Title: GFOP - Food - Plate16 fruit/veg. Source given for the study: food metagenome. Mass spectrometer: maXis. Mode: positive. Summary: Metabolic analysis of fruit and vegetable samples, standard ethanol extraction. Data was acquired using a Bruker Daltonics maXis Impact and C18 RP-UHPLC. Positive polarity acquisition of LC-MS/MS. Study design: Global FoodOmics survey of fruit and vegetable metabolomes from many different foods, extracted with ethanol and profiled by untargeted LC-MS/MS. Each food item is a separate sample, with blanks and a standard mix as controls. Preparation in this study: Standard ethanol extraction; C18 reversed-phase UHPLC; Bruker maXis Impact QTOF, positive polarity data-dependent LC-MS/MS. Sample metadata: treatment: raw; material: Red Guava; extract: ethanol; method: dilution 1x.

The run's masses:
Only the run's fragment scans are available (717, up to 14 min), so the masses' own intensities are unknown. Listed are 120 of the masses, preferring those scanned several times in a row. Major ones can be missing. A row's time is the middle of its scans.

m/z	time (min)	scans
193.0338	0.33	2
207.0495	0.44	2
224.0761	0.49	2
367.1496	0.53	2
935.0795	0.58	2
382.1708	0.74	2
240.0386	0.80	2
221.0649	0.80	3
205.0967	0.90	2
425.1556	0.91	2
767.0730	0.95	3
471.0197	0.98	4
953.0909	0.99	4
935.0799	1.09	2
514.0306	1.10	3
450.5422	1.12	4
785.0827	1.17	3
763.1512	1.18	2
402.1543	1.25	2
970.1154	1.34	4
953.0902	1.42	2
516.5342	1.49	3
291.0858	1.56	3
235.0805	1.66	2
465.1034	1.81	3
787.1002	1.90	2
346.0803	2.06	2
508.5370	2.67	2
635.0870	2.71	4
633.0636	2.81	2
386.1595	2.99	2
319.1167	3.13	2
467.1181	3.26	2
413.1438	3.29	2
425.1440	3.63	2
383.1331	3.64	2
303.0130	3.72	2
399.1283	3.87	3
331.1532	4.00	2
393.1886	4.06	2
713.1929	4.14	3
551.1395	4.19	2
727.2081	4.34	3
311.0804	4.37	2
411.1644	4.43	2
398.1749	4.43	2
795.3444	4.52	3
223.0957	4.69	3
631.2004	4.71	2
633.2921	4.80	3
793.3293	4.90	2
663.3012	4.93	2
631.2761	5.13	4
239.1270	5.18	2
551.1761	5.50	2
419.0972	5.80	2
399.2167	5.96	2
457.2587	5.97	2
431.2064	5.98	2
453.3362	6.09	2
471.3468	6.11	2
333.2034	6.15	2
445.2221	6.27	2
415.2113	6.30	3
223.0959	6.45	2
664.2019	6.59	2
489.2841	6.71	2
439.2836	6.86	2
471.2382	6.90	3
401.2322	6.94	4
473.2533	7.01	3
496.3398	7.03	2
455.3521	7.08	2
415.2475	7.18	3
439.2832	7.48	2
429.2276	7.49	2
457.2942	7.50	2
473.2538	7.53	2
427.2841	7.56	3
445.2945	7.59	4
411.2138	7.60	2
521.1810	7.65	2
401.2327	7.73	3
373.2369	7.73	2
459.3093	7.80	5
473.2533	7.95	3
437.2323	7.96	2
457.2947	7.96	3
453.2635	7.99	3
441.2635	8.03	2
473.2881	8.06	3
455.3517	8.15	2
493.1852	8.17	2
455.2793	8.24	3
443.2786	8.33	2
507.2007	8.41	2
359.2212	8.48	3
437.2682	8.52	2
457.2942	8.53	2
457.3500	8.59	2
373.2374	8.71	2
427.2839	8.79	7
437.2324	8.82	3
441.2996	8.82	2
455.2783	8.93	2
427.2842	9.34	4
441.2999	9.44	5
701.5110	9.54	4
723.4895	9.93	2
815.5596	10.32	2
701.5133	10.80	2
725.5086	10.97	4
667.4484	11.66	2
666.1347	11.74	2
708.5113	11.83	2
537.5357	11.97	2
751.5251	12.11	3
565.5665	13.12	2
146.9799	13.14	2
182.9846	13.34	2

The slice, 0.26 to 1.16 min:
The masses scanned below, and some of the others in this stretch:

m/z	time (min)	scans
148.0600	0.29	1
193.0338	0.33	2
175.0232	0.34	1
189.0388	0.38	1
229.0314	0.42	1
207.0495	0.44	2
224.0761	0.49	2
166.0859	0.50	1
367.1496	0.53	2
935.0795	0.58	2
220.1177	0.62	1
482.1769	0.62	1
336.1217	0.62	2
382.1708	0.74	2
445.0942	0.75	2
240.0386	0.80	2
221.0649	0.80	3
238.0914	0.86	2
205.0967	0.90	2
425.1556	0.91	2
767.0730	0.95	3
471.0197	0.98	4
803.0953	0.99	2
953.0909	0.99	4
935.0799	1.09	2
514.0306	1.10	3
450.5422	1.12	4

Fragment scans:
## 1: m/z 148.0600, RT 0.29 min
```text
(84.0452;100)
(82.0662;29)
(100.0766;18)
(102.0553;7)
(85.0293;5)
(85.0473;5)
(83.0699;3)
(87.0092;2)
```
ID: Tentative composition C5H10NO4+. The call may need more than this one scan. Estimated probability 0.58.
Peaks:
102.0553: C4H8NO2+ loss of CH2O2
84.0452: C4H6NO+ loss of CH2O2 + H2O
Candidates for C5H9NO4 [M+H]+, with the chance of each:
glutamic acid, NC(CCC(=O)O)C(=O)O, p=0.48
something else, p=0.52

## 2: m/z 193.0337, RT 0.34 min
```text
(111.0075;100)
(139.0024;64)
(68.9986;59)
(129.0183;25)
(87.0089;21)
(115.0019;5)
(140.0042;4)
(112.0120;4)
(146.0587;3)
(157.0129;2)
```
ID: C6H8O7, seen as [M+H]+. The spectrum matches Citric acid, O=C(O)CC(O)(CC(=O)O)C(=O)O (MSI level 2). Belongs to Carboxylic acids and derivatives.
Peaks:
129.0183: C5H5O4+ loss of CH2O2 + H2O
115.0019: C4H3O4+ loss of C2H6O3
111.0075: C5H3O3+

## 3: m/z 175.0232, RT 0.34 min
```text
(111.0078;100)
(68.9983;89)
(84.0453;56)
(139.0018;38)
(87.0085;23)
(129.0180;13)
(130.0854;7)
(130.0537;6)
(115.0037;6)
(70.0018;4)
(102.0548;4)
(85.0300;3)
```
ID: Comes out with scan 2, and together they fit one molecule, C6H8O7, as [M+H]+ there and [M+H-H2O]+ here. [M+H-H2O]+ of C6H8O7; best candidate, uncertain: Citric acid, O=C(O)CC(O)(CC(=O)O)C(=O)O. This ion alone may not settle the call. Estimated probability 0.51.
Peaks:
129.0180: C5H5O4+ loss of CH2O2
111.0078: C5H3O3+ loss of CH2O2 + H2O
87.0085: C3H3O3+ loss of C3H4O3

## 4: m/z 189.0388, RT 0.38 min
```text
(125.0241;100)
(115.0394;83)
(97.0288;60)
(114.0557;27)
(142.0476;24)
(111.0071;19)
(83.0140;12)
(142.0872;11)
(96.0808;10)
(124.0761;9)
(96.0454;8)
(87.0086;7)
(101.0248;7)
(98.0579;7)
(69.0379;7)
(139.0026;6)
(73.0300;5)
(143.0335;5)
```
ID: Composition C7H9O6+; not identified further. This ion alone may not settle the call.

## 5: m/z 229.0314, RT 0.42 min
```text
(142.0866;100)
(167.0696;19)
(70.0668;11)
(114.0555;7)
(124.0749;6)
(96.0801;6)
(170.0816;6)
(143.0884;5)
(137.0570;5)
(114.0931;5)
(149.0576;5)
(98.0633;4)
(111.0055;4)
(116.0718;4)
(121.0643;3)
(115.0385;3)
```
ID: No formula scored well. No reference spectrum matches.

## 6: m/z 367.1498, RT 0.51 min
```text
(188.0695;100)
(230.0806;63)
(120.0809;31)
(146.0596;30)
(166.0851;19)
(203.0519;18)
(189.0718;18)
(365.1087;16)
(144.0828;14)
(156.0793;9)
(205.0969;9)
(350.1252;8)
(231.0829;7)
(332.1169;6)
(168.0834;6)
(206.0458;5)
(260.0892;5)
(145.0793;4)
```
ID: Tentative composition C17H23N2O7+. The call may need more than this one scan. Estimated probability 0.64.
Peaks:
230.0806: C13H12NO3+
205.0969: C11H13N2O2+
188.0695: C11H10NO2+
166.0851: C9H12NO2+
146.0596: C9H8NO+
120.0809: C8H10N+

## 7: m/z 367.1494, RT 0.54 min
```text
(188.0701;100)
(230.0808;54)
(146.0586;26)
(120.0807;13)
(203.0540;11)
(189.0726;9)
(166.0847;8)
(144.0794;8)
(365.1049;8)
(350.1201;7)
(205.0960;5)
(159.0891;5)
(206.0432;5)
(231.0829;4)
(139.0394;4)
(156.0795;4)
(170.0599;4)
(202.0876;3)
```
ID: Ion C17H23N2O7+, likely [M+H]+ of C17H22N2O7; structure open. Estimated probability 0.96.
Peaks:
230.0808: C13H12NO3+
205.0960: C11H13N2O2+
203.0540: C8H11O6+
188.0701: C11H10NO2+
120.0807: C8H10N+
Candidates for C17H22N2O7 [M+H]+, with the chance of each:
Tryptophan 2-C-mannoside, NC(Cc1c(C2OC(CO)C(O)C(O)C2O)[nH]c2ccccc12)C(=O)O, p=0.29
1-beta-D-Glucopyranosyl-L-tryptophan, NC(Cc1cn(C2OC(CO)C(O)C(O)C2O)c2ccccc12)C(=O)O, p=0.09
NC(Cc1c[nH]c2ccccc12)C(=O)OC1C(O)OC(CO)C(O)C1O, p=0.04
something else, p=0.58

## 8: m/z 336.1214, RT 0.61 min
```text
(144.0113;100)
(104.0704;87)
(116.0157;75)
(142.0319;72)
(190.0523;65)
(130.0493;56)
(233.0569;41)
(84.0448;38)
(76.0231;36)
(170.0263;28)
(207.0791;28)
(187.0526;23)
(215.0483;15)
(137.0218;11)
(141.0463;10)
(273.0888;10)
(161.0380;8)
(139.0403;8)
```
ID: Likely Glutathione ethyl ester, CCOC(=O)CNC(=O)C(CS)NC(=O)CCC(N)C(=O)O or a close isomer (C12H21N3O6S, [M+H]+). Estimated probability 0.78. Likely class: Carboxylic acids and derivatives.
Peaks:
273.0888: C11H17N2O4S+ loss of CH5NO2
215.0483: C8H11N2O3S+
207.0791: C7H15N2O3S+
190.0523: C7H12NO3S+
187.0526: C7H11N2O2S+
170.0263: C7H8NO2S+
161.0380: C5H9N2O2S+
144.0113: C5H6NO2S+
142.0319: C6H8NOS+
137.0218: C5H3N3O2+•
130.0493: C5H8NO3+
116.0157: C4H6NOS+
104.0704: C4H10NO2+
84.0448: C4H6NO+

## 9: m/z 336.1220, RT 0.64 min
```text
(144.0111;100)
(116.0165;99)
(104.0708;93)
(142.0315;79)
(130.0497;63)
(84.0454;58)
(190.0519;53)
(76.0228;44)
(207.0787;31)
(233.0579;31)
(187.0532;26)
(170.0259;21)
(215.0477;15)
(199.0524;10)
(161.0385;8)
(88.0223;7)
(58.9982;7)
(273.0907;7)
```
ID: Likely Glutathione ethyl ester, CCOC(=O)CNC(=O)C(CS)NC(=O)CCC(N)C(=O)O or a close isomer (C12H21N3O6S, [M+H]+). Estimated probability 0.78. Likely class: Carboxylic acids and derivatives.
Peaks:
273.0907: C11H17N2O4S+ loss of CH5NO2
233.0579: C8H13N2O4S+
215.0477: C8H11N2O3S+
207.0787: C7H15N2O3S+
199.0524: C8H11N2O2S+
187.0532: C7H11N2O2S+
170.0259: C7H8NO2S+
161.0385: C5H9N2O2S+
144.0111: C5H6NO2S+
142.0315: C6H8NOS+
130.0497: C5H8NO3+
116.0165: C4H6NOS+
104.0708: C4H10NO2+
88.0223: C3H6NS+

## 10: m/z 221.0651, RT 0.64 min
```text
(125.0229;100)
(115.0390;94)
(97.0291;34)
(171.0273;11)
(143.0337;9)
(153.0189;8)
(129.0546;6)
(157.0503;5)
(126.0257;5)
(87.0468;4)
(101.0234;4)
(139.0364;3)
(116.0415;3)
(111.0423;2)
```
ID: Ion C8H13O7+, likely [M+H]+ of C8H12O7; structure open. Estimated probability 0.93. Likely class: Carboxylic acids and derivatives. A better scan would help confirm this.
Peaks:
153.0189: C7H5O4+
143.0337: C6H7O4+ loss of C2H6O3
129.0546: C6H9O3+ loss of C2H4O4
125.0229: C6H5O3+
115.0390: C5H7O3+
101.0234: C4H5O3+
97.0291: C5H5O2+
Candidates for C8H12O7 [M+H]+, with the chance of each:
2-(2-ethoxy-2-oxoethyl)-2-hydroxybutanedioic acid, CCOC(=O)CC(O)(CC(=O)O)C(=O)O, p=0.36
Citronensauredimethylester, COC(=O)CC(O)(CC(=O)OC)C(=O)O, p=0.03
3-ethoxycarbonyl-3-hydroxypentanedioic acid, CCOC(=O)C(O)(CC(=O)O)CC(=O)O, p=0.03
something else, p=0.58

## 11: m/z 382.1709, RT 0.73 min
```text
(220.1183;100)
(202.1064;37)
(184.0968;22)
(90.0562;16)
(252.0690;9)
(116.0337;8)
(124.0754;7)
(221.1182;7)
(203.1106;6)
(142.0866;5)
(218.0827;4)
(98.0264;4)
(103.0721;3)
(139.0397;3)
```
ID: [M+H]+ of C15H27NO10; a weak lead is CC(C)(COC1OC(CO)C(O)C(O)C1O)C(O)C(=O)NCCC(=O)O or something close to it. Estimated probability 0.57. Likely class: Fatty Acyls.
Peaks:
220.1183: C9H18NO5+
202.1064: C9H16NO4+
184.0968: C9H14NO3+
142.0866: C7H12NO2+
124.0754: C7H10NO+
116.0337: C4H6NO3+
Candidates for C15H27NO10 [M+H]+, with the chance of each:
CC(C)(COC1OC(CO)C(O)C(O)C1O)C(O)C(=O)NCCC(=O)O, p=0.24
something else, p=0.76

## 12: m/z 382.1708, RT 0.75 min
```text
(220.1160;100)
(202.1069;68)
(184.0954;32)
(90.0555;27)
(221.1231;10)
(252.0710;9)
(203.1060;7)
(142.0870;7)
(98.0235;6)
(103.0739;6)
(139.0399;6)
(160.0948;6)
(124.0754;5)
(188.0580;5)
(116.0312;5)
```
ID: Composition C15H28NO10+; not identified further. A better scan would help confirm this.

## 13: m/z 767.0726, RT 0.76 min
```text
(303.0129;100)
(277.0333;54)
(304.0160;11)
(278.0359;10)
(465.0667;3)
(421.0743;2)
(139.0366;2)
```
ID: Tentative composition C34H23O21+. Estimated probability 0.64. Likely class: Tannins.
Peaks:
277.0333: C13H9O7+
Candidates for C34H24O22 [M+H-H2O]+, with the chance of each:
Pedunculagin, O=C1OCC2OC(O)C3OC(=O)c4cc(O)c(O)c(O)c4-c4c(cc(O)c(O)c4O)C(=O)OC3C2OC(=O)c2cc(O)c(O)c(O)c2-c2c1cc(O)c(O)c2O, p=0.25
something else, p=0.75

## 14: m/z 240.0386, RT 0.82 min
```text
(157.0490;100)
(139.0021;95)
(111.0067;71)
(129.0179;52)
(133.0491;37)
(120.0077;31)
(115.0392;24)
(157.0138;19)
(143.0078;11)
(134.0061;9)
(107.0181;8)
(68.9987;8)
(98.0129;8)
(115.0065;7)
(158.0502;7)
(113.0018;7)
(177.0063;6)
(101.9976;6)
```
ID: By mass alone: 111.0067 C5H3O3+. No formula scored well. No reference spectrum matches.

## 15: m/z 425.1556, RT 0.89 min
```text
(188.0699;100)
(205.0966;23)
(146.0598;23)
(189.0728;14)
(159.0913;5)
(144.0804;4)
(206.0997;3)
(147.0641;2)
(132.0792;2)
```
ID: By mass alone: 159.0913 C10H11N2+. Formula candidates: C20H21N6O5+, score 0.26; C20H29N2O4S2+, score 0.12. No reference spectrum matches.

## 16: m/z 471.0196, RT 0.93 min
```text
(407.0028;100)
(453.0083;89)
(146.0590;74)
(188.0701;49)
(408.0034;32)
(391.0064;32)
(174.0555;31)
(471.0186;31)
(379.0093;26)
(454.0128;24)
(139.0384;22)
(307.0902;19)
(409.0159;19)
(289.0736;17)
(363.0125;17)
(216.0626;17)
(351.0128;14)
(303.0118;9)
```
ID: Composition C21H11O13+; not identified further. A better scan would help confirm this.

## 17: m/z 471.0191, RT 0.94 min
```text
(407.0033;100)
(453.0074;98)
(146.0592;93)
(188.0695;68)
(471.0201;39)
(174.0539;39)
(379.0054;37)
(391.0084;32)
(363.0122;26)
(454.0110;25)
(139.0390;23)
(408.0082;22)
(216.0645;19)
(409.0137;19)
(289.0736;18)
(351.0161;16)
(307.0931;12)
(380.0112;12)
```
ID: Composition C21H11O13+; not identified further. A better scan would help confirm this.

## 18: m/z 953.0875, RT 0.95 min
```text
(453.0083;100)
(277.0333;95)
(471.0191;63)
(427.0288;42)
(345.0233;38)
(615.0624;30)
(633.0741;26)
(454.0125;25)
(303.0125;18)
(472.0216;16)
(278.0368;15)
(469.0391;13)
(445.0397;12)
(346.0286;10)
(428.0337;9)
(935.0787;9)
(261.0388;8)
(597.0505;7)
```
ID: [M+H]+ of C41H28O27; a weak lead is O=C(O)c1cc(O)c(O)c(O)c1Oc1cc2c(c(O)c1O)-c1c(cc(O)c(O)c1O)C(=O)OCC1OC(O)C3OC(=O)c4cc(O)c(O)c(O)c4-c4c(cc(O)c(O)c4O)C(=O)OC3C1OC2=O or something close to it. Estimated probability 0.52. Likely class: Tannins.
Peaks:
935.0787: C41H27O26+ loss of H2O
615.0624: C27H19O17+
597.0505: C27H17O16+
471.0191: C21H11O13+
469.0391: C22H13O12+
445.0397: C20H13O12+
427.0288: C20H11O11+
345.0233: C16H9O9+
277.0333: C13H9O7+
261.0388: C13H9O6+

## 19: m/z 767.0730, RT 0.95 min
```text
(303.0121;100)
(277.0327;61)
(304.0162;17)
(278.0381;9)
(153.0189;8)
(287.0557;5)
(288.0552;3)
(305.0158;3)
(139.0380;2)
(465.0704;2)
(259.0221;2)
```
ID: Tentative composition C34H23O21+. Estimated probability 0.64. Likely class: Tannins.
Peaks:
287.0557: C15H11O6+
277.0327: C13H9O7+
153.0189: C7H5O4+
Candidates for C34H24O22 [M+H-H2O]+, with the chance of each:
Pedunculagin, O=C1OCC2OC(O)C3OC(=O)c4cc(O)c(O)c(O)c4-c4c(cc(O)c(O)c4O)C(=O)OC3C2OC(=O)c2cc(O)c(O)c(O)c2-c2c1cc(O)c(O)c2O, p=0.25
something else, p=0.75

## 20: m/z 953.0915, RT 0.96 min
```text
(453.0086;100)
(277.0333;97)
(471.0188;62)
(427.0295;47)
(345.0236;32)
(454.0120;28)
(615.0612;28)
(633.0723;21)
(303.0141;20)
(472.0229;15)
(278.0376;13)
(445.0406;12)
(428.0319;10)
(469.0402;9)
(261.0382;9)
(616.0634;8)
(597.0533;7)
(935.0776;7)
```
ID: [M+H]+ of C41H28O27; a weak lead is O=C(O)c1cc(O)c(O)c(O)c1Oc1cc2c(c(O)c1O)-c1c(cc(O)c(O)c1O)C(=O)OCC1OC(O)C3OC(=O)c4cc(O)c(O)c(O)c4-c4c(cc(O)c(O)c4O)C(=O)OC3C1OC2=O or something close to it. Estimated probability 0.52. Likely class: Tannins.
Peaks:
935.0776: C41H27O26+ loss of H2O
633.0723: C27H21O18+
615.0612: C27H19O17+
471.0188: C21H11O13+
469.0402: C22H13O12+
445.0406: C20H13O12+
427.0295: C20H11O11+
345.0236: C16H9O9+
277.0333: C13H9O7+
261.0382: C13H9O6+

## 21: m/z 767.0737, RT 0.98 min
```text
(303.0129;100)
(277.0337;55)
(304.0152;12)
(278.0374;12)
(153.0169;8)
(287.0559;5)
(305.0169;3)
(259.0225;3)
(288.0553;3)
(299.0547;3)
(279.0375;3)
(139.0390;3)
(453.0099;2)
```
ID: Tentative composition C34H23O21+. Estimated probability 0.64. Likely class: Tannins.
Peaks:
287.0559: C15H11O6+
277.0337: C13H9O7+
Candidates for C34H24O22 [M+H-H2O]+, with the chance of each:
Pedunculagin, O=C1OCC2OC(O)C3OC(=O)c4cc(O)c(O)c(O)c4-c4c(cc(O)c(O)c4O)C(=O)OC3C2OC(=O)c2cc(O)c(O)c(O)c2-c2c1cc(O)c(O)c2O, p=0.25
something else, p=0.75

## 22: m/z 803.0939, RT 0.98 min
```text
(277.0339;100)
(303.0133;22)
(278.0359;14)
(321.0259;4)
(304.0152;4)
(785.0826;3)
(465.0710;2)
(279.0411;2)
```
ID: Tentative composition C34H27O23+. Estimated probability 0.62.
Peaks:
277.0339: C13H9O7+

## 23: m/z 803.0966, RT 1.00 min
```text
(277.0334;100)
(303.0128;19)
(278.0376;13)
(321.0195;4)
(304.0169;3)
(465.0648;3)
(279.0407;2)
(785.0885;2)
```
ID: Tentative composition C34H27O23+. Estimated probability 0.62.
Peaks:
277.0334: C13H9O7+

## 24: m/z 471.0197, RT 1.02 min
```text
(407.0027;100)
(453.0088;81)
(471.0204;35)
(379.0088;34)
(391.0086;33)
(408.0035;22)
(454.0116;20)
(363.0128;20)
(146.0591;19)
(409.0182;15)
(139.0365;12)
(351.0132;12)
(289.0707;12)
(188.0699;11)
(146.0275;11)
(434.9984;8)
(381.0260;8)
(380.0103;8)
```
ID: Ion C21H11O13+, likely [M+H]+ of C21H10O13; structure open. Estimated probability 0.84. Likely class: Tannins.
Candidates for C21H10O13 [M+H]+, with the chance of each:
Flavogallonic acid, O=C(O)c1cc(O)c(O)c(O)c1-c1c(O)c(O)c2oc(=O)c3cc(O)c(O)c4oc(=O)c1c2c43, p=0.48
O=C(O)c1c(O)c(O)c(O)c(O)c1-c1cc2c(=O)oc3c(O)c(O)cc4c(=O)oc(c1O)c2c34 (in silico), p=0.03
something else, p=0.49

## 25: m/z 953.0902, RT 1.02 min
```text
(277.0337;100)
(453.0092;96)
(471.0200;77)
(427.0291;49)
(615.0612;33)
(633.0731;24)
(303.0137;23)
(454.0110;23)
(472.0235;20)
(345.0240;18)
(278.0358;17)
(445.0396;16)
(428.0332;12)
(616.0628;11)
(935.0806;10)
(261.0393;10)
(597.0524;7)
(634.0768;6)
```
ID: [M+H]+ of C41H28O27; a weak lead is O=C(O)c1cc(O)c(O)c(O)c1Oc1cc2c(c(O)c1O)-c1c(cc(O)c(O)c1O)C(=O)OCC1OC(O)C3OC(=O)c4cc(O)c(O)c(O)c4-c4c(cc(O)c(O)c4O)C(=O)OC3C1OC2=O or something close to it. Estimated probability 0.52. Likely class: Tannins.
Peaks:
935.0806: C41H27O26+ loss of H2O
633.0731: C27H21O18+
615.0612: C27H19O17+
597.0524: C27H17O16+
471.0200: C21H11O13+
445.0396: C20H13O12+
427.0291: C20H11O11+
345.0240: C16H9O9+
277.0337: C13H9O7+
261.0393: C13H9O6+

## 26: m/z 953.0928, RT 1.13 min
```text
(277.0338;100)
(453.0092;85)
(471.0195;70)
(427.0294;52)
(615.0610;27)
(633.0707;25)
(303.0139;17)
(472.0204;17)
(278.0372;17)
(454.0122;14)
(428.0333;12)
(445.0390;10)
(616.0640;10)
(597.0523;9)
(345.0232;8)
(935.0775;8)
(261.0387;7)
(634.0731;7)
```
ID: [M+H]+ of C41H28O27; a weak lead is O=C(O)c1cc(O)c(O)c(O)c1Oc1cc2c(c(O)c1O)-c1c(cc(O)c(O)c1O)C(=O)OCC1OC(O)C3OC(=O)c4cc(O)c(O)c(O)c4-c4c(cc(O)c(O)c4O)C(=O)OC3C1OC2=O or something close to it. Estimated probability 0.52. Likely class: Tannins.
Peaks:
935.0775: C41H27O26+ loss of H2O
633.0707: C27H21O18+
615.0610: C27H19O17+
597.0523: C27H17O16+
471.0195: C21H11O13+
445.0390: C20H13O12+
427.0294: C20H11O11+
345.0232: C16H9O9+
277.0338: C13H9O7+
261.0387: C13H9O6+

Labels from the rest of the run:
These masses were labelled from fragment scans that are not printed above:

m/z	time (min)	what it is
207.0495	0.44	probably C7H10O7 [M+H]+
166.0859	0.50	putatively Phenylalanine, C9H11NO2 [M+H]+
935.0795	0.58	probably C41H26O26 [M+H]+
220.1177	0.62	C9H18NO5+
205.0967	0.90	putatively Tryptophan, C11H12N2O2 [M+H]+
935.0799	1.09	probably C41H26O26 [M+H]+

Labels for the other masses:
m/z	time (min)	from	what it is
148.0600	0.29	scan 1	tentatively C5H10NO4+
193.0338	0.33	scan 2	putatively Citric acid, C6H8O7 [M+H]+
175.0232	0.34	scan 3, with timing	probably [M+H-H2O]+ of the molecule that gives 193.0338 (putatively Citric acid)
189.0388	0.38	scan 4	probably C7H9O6+
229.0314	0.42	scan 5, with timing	probably [M+Na]+ of the molecule that gives 207.0495 (C7H10O7)
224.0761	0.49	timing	probably [M+NH4]+ of the molecule that gives 207.0495 (C7H10O7)
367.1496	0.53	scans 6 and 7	probably C17H22N2O7 [M+H]+
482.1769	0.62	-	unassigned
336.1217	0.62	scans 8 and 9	likely Glutathione ethyl ester or an isomer, C12H21N3O6S [M+H]+
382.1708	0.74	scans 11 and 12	tentatively CC(C)(COC1OC(CO)C(O)C(O)C1O)C(O)C(=O)NCCC(=O)O or an isomer, C15H27NO10 [M+H]+
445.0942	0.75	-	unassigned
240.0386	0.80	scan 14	unassigned
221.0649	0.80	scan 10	probably C8H12O7 [M+H]+
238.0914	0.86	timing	probably [M+NH4]+ of the molecule that gives 221.0649 (C8H12O7)
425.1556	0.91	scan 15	unassigned
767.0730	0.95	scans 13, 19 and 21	tentatively C34H23O21+
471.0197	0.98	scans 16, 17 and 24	probably C21H10O13 [M+H]+
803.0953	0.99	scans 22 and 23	tentatively C34H27O23+
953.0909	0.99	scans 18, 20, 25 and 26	tentatively O=C(O)c1cc(O)c(O)c(O)c1Oc1cc2c(c(O)c1O)-c1c(cc(O)c(O)c1O)C(=O)OCC1OC(O)C3OC(=O)c4cc(O)c(O)c(O)c4-c4c(cc(O)c(O)c4O)C(=O)OC3C1OC2=O or an isomer, C41H28O27 [M+H]+
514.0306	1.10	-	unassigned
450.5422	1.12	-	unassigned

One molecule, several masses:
- At 0.33 min, 2 masses probably come from one molecule, putatively Citric acid (C6H8O7): 193.0338 [M+H]+ and 175.0232 [M+H-H2O]+.
- At 0.44 min, 3 masses probably come from one molecule, C7H10O7: 207.0495 [M+H]+, 229.0314 [M+Na]+ and 224.0761 [M+NH4]+.
- At 0.80 min, 2 masses probably come from one molecule, C8H12O7: 221.0649 [M+H]+ and 238.0914 [M+NH4]+.